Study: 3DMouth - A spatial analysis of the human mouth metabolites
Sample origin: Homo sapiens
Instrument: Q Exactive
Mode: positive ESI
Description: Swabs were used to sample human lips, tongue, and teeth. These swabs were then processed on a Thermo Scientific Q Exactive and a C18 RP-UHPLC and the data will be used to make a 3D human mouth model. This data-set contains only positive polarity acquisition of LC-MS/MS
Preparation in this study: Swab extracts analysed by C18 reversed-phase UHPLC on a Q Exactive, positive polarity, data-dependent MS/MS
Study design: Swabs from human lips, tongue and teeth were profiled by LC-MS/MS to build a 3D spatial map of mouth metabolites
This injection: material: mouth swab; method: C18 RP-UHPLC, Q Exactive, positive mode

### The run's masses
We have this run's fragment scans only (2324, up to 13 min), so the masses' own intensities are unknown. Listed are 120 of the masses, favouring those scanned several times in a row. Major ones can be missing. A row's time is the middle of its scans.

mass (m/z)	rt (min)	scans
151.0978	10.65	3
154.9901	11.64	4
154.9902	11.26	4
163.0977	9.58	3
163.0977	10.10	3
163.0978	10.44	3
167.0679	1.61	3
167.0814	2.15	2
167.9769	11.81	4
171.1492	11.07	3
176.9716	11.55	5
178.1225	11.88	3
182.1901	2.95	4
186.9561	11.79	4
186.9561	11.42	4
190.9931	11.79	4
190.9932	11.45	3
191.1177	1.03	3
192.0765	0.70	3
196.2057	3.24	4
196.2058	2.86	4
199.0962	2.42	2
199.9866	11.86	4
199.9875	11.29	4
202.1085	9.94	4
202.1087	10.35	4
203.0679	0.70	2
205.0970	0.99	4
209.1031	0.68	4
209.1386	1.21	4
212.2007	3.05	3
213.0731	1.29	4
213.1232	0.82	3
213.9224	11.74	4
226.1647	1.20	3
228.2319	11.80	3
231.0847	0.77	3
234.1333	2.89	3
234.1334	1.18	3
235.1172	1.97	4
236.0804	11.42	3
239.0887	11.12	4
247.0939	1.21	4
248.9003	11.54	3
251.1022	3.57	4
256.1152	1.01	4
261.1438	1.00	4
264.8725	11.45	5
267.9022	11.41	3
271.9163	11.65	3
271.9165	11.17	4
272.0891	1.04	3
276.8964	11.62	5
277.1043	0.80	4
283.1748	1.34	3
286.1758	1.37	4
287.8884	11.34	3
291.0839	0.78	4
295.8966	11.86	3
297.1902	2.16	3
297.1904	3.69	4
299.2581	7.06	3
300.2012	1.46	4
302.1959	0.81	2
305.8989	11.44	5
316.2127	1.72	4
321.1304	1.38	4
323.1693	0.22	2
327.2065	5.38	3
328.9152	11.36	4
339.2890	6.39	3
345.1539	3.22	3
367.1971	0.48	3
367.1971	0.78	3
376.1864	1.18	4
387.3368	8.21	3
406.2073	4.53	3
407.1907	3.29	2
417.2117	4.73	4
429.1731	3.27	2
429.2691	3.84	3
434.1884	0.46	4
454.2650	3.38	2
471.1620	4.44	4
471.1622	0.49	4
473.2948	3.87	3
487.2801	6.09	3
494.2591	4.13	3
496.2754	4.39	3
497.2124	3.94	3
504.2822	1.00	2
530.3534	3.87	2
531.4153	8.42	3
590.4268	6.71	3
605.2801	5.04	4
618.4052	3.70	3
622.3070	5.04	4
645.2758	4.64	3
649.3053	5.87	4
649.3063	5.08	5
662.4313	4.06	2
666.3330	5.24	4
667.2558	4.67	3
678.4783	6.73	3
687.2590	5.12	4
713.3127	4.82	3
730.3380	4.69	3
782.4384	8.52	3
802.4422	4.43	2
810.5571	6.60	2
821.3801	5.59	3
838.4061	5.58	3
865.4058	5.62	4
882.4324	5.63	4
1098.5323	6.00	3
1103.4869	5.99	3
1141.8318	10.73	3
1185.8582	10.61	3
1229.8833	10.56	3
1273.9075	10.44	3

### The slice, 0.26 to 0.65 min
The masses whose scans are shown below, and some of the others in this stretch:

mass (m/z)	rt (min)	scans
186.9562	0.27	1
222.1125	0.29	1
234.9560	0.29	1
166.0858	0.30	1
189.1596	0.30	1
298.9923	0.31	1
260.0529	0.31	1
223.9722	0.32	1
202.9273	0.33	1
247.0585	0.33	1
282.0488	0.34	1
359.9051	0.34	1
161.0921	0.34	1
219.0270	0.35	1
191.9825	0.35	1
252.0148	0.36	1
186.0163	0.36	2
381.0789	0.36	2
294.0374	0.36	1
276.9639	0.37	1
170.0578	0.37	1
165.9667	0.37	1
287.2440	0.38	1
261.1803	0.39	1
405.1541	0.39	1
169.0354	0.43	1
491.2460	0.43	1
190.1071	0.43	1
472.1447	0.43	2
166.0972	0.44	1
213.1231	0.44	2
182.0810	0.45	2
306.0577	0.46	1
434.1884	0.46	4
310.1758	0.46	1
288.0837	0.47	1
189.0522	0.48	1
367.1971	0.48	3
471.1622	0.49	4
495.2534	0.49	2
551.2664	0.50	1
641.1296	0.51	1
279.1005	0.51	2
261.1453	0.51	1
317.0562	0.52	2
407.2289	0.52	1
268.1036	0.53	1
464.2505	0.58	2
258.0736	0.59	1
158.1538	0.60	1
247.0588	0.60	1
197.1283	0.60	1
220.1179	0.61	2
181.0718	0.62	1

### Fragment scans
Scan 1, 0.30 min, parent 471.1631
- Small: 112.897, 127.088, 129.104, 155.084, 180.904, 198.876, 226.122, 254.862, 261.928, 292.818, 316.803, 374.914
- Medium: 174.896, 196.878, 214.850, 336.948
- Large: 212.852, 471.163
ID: Tentative composition C20H32KO10+. Another ion of the same compound would help confirm this. Some main peaks are unassigned, so the spectrum may be mixed.

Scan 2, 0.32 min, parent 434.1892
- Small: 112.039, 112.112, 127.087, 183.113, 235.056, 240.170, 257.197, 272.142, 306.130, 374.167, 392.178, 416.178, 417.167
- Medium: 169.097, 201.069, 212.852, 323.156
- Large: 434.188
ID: Ion C17H32N5O4S2+, likely [M+H]+ of C17H31N5O4S2; structure open. Class: Carboxylic acids and derivatives.
Fragment ions: 434.188: C17H32N5O4S2+ precursor | 416.178: C17H30N5O3S2+ | 392.178: C15H30N5O3S2+ | 374.167: C15H28N5O2S2+ | 323.156: C12H27N4O2S2+ | 306.130: C12H24N3O2S2+ | 272.142: C12H22N3O2S+ | 257.197: C12H25N4O2+ | 201.069: C8H13N2O2S+ | 183.113: C9H15N2O2+ | 169.097: C8H13N2O2+ | 127.087: C6H11N2O+ | 112.112: C7H14N+ | 112.039: C5H6NO2+

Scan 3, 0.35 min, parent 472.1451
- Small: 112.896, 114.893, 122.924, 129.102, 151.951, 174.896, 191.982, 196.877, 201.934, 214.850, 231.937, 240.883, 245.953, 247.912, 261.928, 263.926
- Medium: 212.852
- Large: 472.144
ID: Comes out with scan 2, and together they fit one molecule, C17H31N5O4S2, as [M+H]+ there and [M+K]+ here. That would make the ion C17H31KN5O4S2+.

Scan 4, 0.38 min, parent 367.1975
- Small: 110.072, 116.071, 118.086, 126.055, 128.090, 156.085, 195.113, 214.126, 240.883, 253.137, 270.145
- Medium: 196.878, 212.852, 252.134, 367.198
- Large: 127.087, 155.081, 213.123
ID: [M+H]+ of C17H26N4O5; probably NCC(=O)N1CCCC1C(=O)N1CCCC1C(=O)N1CCCC1C(=O)O or a near isomer. Class: Polypeptides.
Fragment ions: 367.198: C17H27N4O5+ precursor | 252.134: C12H18N3O3+ | 213.123: C10H17N2O3+ | 127.087: C6H11N2O+ | 118.086: C5H12NO2+ | 116.071: C5H10NO2+

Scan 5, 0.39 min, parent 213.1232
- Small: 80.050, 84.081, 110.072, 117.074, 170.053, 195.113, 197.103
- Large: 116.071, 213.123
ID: The ion is C10H17N2O3+. Class: Carboxylic acids and derivatives. Possibly formed in the source.
Fragment ions: 213.123: C10H17N2O3+ precursor | 116.071: C5H10NO2+ | 80.050: C5H6N+

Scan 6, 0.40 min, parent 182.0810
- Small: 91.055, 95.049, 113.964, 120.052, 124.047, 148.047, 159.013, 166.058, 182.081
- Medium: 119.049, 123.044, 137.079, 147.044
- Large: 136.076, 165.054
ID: [M+H]+, C9H11NO3, NC(Cc1ccc(O)cc1)C(=O)O, Tyrosine [level 2]. Belongs to Carboxylic acids and derivatives.
Fragment ions: 182.081: C9H12NO3+ precursor | 165.054: C9H9O3+ | 147.044: C9H7O2+ | 136.076: C8H10NO+ | 123.044: C7H7O2+ | 119.049: C8H7O+ | 95.049: C6H7O+ | 91.055: C7H7+

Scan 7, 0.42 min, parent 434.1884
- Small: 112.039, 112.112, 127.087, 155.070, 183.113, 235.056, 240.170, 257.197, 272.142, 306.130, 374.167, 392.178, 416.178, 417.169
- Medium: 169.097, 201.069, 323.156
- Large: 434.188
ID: Ion C17H32N5O4S2+, likely [M+H]+ of C17H31N5O4S2; structure open. Class: Carboxylic acids and derivatives.
Fragment ions: 434.188: C17H32N5O4S2+ precursor | 416.178: C17H30N5O3S2+ | 392.178: C15H30N5O3S2+ | 374.167: C15H28N5O2S2+ | 323.156: C12H27N4O2S2+ | 306.130: C12H24N3O2S2+ | 257.197: C12H25N4O2+ | 201.069: C8H13N2O2S+ | 183.113: C9H15N2O2+ | 169.097: C8H13N2O2+ | 127.087: C6H11N2O+ | 112.112: C7H14N+ | 112.039: C5H6NO2+

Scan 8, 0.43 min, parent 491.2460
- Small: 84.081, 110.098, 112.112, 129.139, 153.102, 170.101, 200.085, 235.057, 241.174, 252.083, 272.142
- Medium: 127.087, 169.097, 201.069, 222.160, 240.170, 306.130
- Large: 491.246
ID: Low-mass fragments fit 129.139 C7H17N2+, 112.112 C7H14N+, 84.081 C5H10N+.

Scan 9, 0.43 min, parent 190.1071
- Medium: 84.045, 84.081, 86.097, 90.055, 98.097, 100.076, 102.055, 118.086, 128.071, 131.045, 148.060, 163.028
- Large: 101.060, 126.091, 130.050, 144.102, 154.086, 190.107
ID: The ion is C8H16NO4+. Class: Carboxylic acids and derivatives.
Fragment ions: 190.107: C8H16NO4+ precursor | 154.086: C8H12NO2+ | 148.060: C5H10NO4+ | 144.102: C7H14NO2+ | 130.050: C5H8NO3+ | 128.071: C6H10NO2+ | 126.091: C7H12NO+ | 118.086: C5H12NO2+ | 102.055: C4H8NO2+ | 101.060: C5H9O2+ | 100.076: C5H10NO+ | 98.097: C6H12N+ | 90.055: C3H8NO2+ | 86.097: C5H12N+ | 84.081: C5H10N+ | 84.045: C4H6NO+

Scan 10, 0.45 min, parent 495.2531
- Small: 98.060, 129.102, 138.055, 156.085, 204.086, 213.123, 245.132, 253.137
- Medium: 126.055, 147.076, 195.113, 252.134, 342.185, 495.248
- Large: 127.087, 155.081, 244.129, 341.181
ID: Ion C22H35N6O7+, likely [M+H]+ of C22H34N6O7; structure open. Class: Polypeptides.
Fragment ions: 341.181: C15H25N4O5+ | 252.134: C12H18N3O3+ | 244.129: C10H18N3O4+ | 195.113: C10H15N2O2+ | 147.076: C5H11N2O3+ | 138.055: C7H8NO2+ | 129.102: C6H13N2O+ | 127.087: C6H11N2O+ | 126.055: C6H8NO2+ | 98.060: C5H8NO+
Candidates for C22H34N6O7 [M+H]+, with the chance of each: NCC(=O)N1CCCC1C(=O)N1CCCC1C(=O)N1CCCC1C(=O)NC(CCC(N)=O)C(=O)O (in silico), p=23% | something else, p=77%

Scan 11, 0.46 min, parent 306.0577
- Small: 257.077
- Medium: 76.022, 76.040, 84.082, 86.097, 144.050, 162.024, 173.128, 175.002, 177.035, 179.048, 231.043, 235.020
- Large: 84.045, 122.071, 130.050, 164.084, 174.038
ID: Low-mass fragments fit 130.050 C5H8NO3+, 86.097 C5H12N+, 84.045 C4H6NO+, 76.040 C2H6NO2+. Tentative formulas, best first: C10H16N3O4S2+ 0.12.

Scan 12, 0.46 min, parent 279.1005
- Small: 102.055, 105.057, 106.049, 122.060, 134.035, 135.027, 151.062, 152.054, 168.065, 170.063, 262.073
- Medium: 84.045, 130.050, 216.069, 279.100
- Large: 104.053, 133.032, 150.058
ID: Neutral formula C10H18N2O5S ([M+H]+); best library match gamma-Glutamylmethionine, SMILES CSCCC(NC(=O)CCC(N)C(=O)O)C(=O)O. Class: Carboxylic acids and derivatives.
Fragment ions: 279.100: C10H19N2O5S+ precursor | 216.069: C9H14NO3S+ | 170.063: C8H12NOS+ | 168.065: C8H10NO3+ | 150.058: C5H12NO2S+ from *NC(CCSC)C(=O)O | 133.032: C5H9O2S+ from *C(CCSC)C(=O)O | 130.050: C5H8NO3+ from *C(=O)CCC(N)C(=O)O | 122.060: C7H8NO+ | 104.053: C4H10NS+ | 102.055: C4H8NO2+ from *CCC(N)C(=O)O | 84.045: C4H6NO+

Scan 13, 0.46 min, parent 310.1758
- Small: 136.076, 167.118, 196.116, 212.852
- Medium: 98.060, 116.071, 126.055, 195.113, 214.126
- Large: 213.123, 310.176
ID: [M+H]+ of C15H23N3O4; probably Pro-Pro-Pro, O=C(O)C1CCCN1C(=O)C1CCCN1C(=O)C1CCCN1 or a near isomer. Class: Polypeptides.
Fragment ions: 310.176: C15H24N3O4+ precursor | 213.123: C10H17N2O3+ | 195.113: C10H15N2O2+ | 167.118: C9H15N2O+ | 136.076: C8H10NO+ | 126.055: C6H8NO2+ | 116.071: C5H10NO2+ | 98.060: C5H8NO+

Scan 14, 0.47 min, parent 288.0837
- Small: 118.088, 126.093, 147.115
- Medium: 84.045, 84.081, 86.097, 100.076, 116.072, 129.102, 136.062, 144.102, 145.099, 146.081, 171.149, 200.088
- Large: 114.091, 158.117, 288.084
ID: Tentative composition C13H15NNaO5+. The call may need more than this one scan.

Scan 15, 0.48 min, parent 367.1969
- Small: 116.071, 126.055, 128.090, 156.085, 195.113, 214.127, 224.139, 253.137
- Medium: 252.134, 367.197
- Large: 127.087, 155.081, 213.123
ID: [M+H]+ of C17H26N4O5; probably NCC(=O)N1CCCC1C(=O)N1CCCC1C(=O)N1CCCC1C(=O)O or a near isomer. Class: Polypeptides.
Fragment ions: 367.197: C17H27N4O5+ precursor | 252.134: C12H18N3O3+ | 213.123: C10H17N2O3+ | 127.087: C6H11N2O+ | 116.071: C5H10NO2+

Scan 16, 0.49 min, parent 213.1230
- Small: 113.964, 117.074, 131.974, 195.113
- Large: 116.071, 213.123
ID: The ion is C10H17N2O3+. Class: Carboxylic acids and derivatives. Possibly formed in the source.
Fragment ions: 213.123: C10H17N2O3+ precursor | 195.113: C10H15N2O2+ | 116.071: C5H10NO2+

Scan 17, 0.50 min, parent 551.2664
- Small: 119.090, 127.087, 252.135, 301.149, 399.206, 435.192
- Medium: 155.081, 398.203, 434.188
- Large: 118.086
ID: Low-mass fragments fit 127.087 C6H11N2O+, 118.086 C5H12NO2+.

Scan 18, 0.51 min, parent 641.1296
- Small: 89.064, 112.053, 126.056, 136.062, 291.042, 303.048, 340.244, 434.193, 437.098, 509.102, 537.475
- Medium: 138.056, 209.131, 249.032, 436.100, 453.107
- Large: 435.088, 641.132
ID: Low-mass fragments fit 136.062 C5H6N5+, 126.056 C6H8NO2+.

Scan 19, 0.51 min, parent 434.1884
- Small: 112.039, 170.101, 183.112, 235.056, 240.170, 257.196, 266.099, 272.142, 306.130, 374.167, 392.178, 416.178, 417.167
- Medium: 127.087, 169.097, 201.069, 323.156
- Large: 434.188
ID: Ion C17H32N5O4S2+, likely [M+H]+ of C17H31N5O4S2; structure open. Class: Carboxylic acids and derivatives.
Fragment ions: 434.188: C17H32N5O4S2+ precursor | 416.178: C17H30N5O3S2+ | 392.178: C15H30N5O3S2+ | 374.167: C15H28N5O2S2+ | 323.156: C12H27N4O2S2+ | 306.130: C12H24N3O2S2+ | 266.099: C9H20N3O2S2+ | 240.170: C12H22N3O2+ | 201.069: C8H13N2O2S+ | 183.112: C9H15N2O2+ | 169.097: C8H13N2O2+ | 127.087: C6H11N2O+ | 112.039: C5H6NO2+

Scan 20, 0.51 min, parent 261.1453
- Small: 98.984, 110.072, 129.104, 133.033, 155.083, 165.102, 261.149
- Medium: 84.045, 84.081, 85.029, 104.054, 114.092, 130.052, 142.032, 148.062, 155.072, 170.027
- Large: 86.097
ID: Low-mass fragments fit 148.062 C6H6N5+, 114.092 C6H12NO+, 86.097 C5H12N+, 85.029 C4H5O2+, 84.081 C5H10N+, 84.045 C4H6NO+. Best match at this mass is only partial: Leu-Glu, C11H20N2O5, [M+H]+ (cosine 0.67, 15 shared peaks).

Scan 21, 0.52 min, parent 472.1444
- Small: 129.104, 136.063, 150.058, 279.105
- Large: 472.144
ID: This mass peaks at the same time as that of scan 2, and the two masses fit one molecule, C17H31N5O4S2, as [M+H]+ there and [M+K]+ here. So this ion is probably C17H31KN5O4S2+.
Fragment ions: 472.144: C17H31KN5O4S2+ precursor | 150.058: C5H12NO2S+ | 136.063: C7H8N2O+•

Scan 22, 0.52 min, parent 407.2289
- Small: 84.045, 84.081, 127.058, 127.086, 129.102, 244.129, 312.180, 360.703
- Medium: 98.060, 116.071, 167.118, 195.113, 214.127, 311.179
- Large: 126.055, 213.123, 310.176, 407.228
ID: Ion C20H31N4O5+, likely [M+H]+ of C20H30N4O5; structure open.
Fragment ions: 407.228: C20H31N4O5+ precursor | 310.176: C15H24N3O4+ | 213.123: C10H17N2O3+ | 195.113: C10H15N2O2+ | 167.118: C9H15N2O+ | 129.102: C6H13N2O+ | 126.055: C6H8NO2+ | 116.071: C5H10NO2+ | 98.060: C5H8NO+ | 84.081: C5H10N+ | 84.045: C4H6NO+
Candidates for C20H30N4O5 [M+H]+, with the chance of each: O=C(O)C1CCCN1C(=O)C1CCCN1C(=O)C1CCCN1C(=O)C1CCCN1 (in silico), p=22% | O=C(OC(=O)C1CCCN1C(=O)C1CCCN1)C1CCCN1C(=O)C1CCCN1, p=4% | something else, p=74%

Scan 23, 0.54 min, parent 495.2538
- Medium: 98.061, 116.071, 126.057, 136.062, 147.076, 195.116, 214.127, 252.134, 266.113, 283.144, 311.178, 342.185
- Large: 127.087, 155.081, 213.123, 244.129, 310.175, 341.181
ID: Ion C22H35N6O7+, likely [M+H]+ of C22H34N6O7; structure open. Class: Polypeptides.
Fragment ions: 341.181: C15H25N4O5+ | 283.144: C17H19N2O2+ | 266.113: C12H16N3O4+ | 252.134: C12H18N3O3+ | 244.129: C10H18N3O4+ | 213.123: C10H17N2O3+ | 147.076: C5H11N2O3+ | 136.062: C5H6N5+ | 127.087: C6H11N2O+ | 116.071: C5H10NO2+
Candidates for C22H34N6O7 [M+H]+, with the chance of each: NC(=O)CCC(N)C(=O)NCC(=O)N1CCCC1C(=O)N1CCCC1C(=O)N1CCCC1C(=O)O (in silico), p=7% | NCC(=O)NC(CCC(N)=O)C(=O)N1CCCC1C(=O)N1CCCC1C(=O)N1CCCC1C(=O)O (in silico), p=6% | something else, p=87%

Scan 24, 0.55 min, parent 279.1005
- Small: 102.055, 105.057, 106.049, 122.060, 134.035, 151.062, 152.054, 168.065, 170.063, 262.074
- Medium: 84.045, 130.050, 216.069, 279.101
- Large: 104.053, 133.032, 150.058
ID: gamma-Glutamylmethionine, C10H18N2O5S, [M+H]+, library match (level 2). SMILES CSCCC(NC(=O)CCC(N)C(=O)O)C(=O)O. (Organic acids and derivatives / Carboxylic acids and derivatives).
Fragment ions: 279.101: C10H19N2O5S+ precursor | 262.074: C10H16NO5S+ | 216.069: C9H14NO3S+ | 170.063: C8H12NOS+ | 168.065: C8H10NO3+ | 150.058: C5H12NO2S+ from *NC(CCSC)C(=O)O | 133.032: C5H9O2S+ from *C(CCSC)C(=O)O | 130.050: C5H8NO3+ from *C(=O)CCC(N)C(=O)O | 122.060: C7H8NO+ | 104.053: C4H10NS+ | 102.055: C4H8NO2+ from *CCC(N)C(=O)O | 84.045: C4H6NO+

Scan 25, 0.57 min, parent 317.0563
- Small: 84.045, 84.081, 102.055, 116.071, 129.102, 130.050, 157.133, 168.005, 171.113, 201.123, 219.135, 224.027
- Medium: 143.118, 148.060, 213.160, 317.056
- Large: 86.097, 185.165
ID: Appears at about the same time as scan 12, and together they fit one molecule, C10H18N2O5S, as [M+H]+ there and [M+K]+ here. Without that clue: Low-mass fragments fit 130.050 C5H8NO3+, 116.071 C5H10NO2+, 86.097 C5H12N+, 84.081 C5H10N+, 84.045 C4H6NO+.

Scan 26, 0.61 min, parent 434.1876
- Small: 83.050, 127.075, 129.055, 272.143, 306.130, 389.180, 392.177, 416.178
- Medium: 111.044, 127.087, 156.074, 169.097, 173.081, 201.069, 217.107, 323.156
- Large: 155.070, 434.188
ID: Ion C17H32N5O4S2+, likely [M+H]+ of C17H31N5O4S2; structure open. A better scan would help confirm this.
Fragment ions: 434.188: C17H32N5O4S2+ precursor | 416.178: C17H30N5O3S2+ | 306.130: C12H24N3O2S2+ | 272.143: C12H22N3O2S+ | 201.069: C8H13N2O2S+ | 173.081: C8H13O4+ | 169.097: C8H13N2O2+ | 129.055: C6H9O3+ | 127.087: C6H11N2O+ | 127.075: C7H11O2+ | 111.044: C6H7O2+ | 83.050: C5H7O+

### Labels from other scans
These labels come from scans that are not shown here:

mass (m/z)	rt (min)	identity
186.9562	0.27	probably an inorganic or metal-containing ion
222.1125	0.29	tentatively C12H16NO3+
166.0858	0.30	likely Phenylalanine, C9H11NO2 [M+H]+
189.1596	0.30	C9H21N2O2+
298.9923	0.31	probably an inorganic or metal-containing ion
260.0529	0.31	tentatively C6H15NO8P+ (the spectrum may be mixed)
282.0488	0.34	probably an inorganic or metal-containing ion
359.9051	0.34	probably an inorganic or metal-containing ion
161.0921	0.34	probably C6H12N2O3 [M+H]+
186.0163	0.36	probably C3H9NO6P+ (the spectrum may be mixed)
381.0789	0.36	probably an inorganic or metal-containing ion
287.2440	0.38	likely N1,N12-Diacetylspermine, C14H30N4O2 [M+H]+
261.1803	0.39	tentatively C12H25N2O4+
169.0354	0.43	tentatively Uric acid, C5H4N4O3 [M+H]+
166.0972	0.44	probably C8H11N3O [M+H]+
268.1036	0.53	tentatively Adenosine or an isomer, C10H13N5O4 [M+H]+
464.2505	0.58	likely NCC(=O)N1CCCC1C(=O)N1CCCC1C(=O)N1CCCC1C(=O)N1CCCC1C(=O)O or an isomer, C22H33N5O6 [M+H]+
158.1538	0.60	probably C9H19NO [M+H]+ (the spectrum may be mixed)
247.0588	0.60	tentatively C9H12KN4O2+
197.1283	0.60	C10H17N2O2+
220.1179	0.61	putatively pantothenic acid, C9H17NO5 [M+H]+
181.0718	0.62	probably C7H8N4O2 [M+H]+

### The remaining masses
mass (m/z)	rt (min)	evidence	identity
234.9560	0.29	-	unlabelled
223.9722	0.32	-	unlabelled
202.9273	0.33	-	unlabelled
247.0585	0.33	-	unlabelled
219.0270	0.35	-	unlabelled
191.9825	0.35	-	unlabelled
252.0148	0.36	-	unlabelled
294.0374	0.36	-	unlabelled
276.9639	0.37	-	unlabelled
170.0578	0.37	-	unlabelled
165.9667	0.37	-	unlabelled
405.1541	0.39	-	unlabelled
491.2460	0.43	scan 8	unlabelled
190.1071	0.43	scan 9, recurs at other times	C8H16NO4+ (perhaps background, or a peak's tail)
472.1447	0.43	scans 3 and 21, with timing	probably [M+K]+ of the molecule that gives 434.1884 (C17H31N5O4S2)
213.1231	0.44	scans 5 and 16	C10H17N2O3+
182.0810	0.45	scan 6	putatively Tyrosine, C9H11NO3 [M+H]+
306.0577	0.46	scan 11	unlabelled
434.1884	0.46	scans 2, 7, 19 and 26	probably C17H31N5O4S2 [M+H]+
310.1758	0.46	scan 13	likely Pro-Pro-Pro or an isomer, C15H23N3O4 [M+H]+
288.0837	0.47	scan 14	tentatively C13H15NNaO5+
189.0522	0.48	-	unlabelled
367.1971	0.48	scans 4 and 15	likely NCC(=O)N1CCCC1C(=O)N1CCCC1C(=O)N1CCCC1C(=O)O or an isomer, C17H26N4O5 [M+H]+
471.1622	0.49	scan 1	tentatively C20H32KO10+ (the spectrum may be mixed)
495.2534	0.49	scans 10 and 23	probably C22H34N6O7 [M+H]+
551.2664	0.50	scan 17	unlabelled
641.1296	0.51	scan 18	unlabelled
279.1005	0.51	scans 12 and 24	putatively gamma-Glutamylmethionine, C10H18N2O5S [M+H]+
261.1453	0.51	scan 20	unlabelled
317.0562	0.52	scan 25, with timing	probably [M+K]+ of the molecule that gives 279.1005 (putatively gamma-Glutamylmethionine)
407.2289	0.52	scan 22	probably C20H30N4O5 [M+H]+
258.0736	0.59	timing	probably [M+K]+ of the molecule that gives 220.1179 (putatively pantothenic acid)

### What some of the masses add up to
- At 0.46 min, 2 masses probably come from one molecule, C17H31N5O4S2: 434.1884 [M+H]+ and 472.1447 [M+K]+.
- At 0.51 min, 2 masses probably come from one molecule, putatively gamma-Glutamylmethionine (C10H18N2O5S): 279.1005 [M+H]+ and 317.0562 [M+K]+.
- At 0.61 min, 2 masses probably come from one molecule, putatively pantothenic acid (C9H17NO5): 220.1179 [M+H]+ and 258.0736 [M+K]+.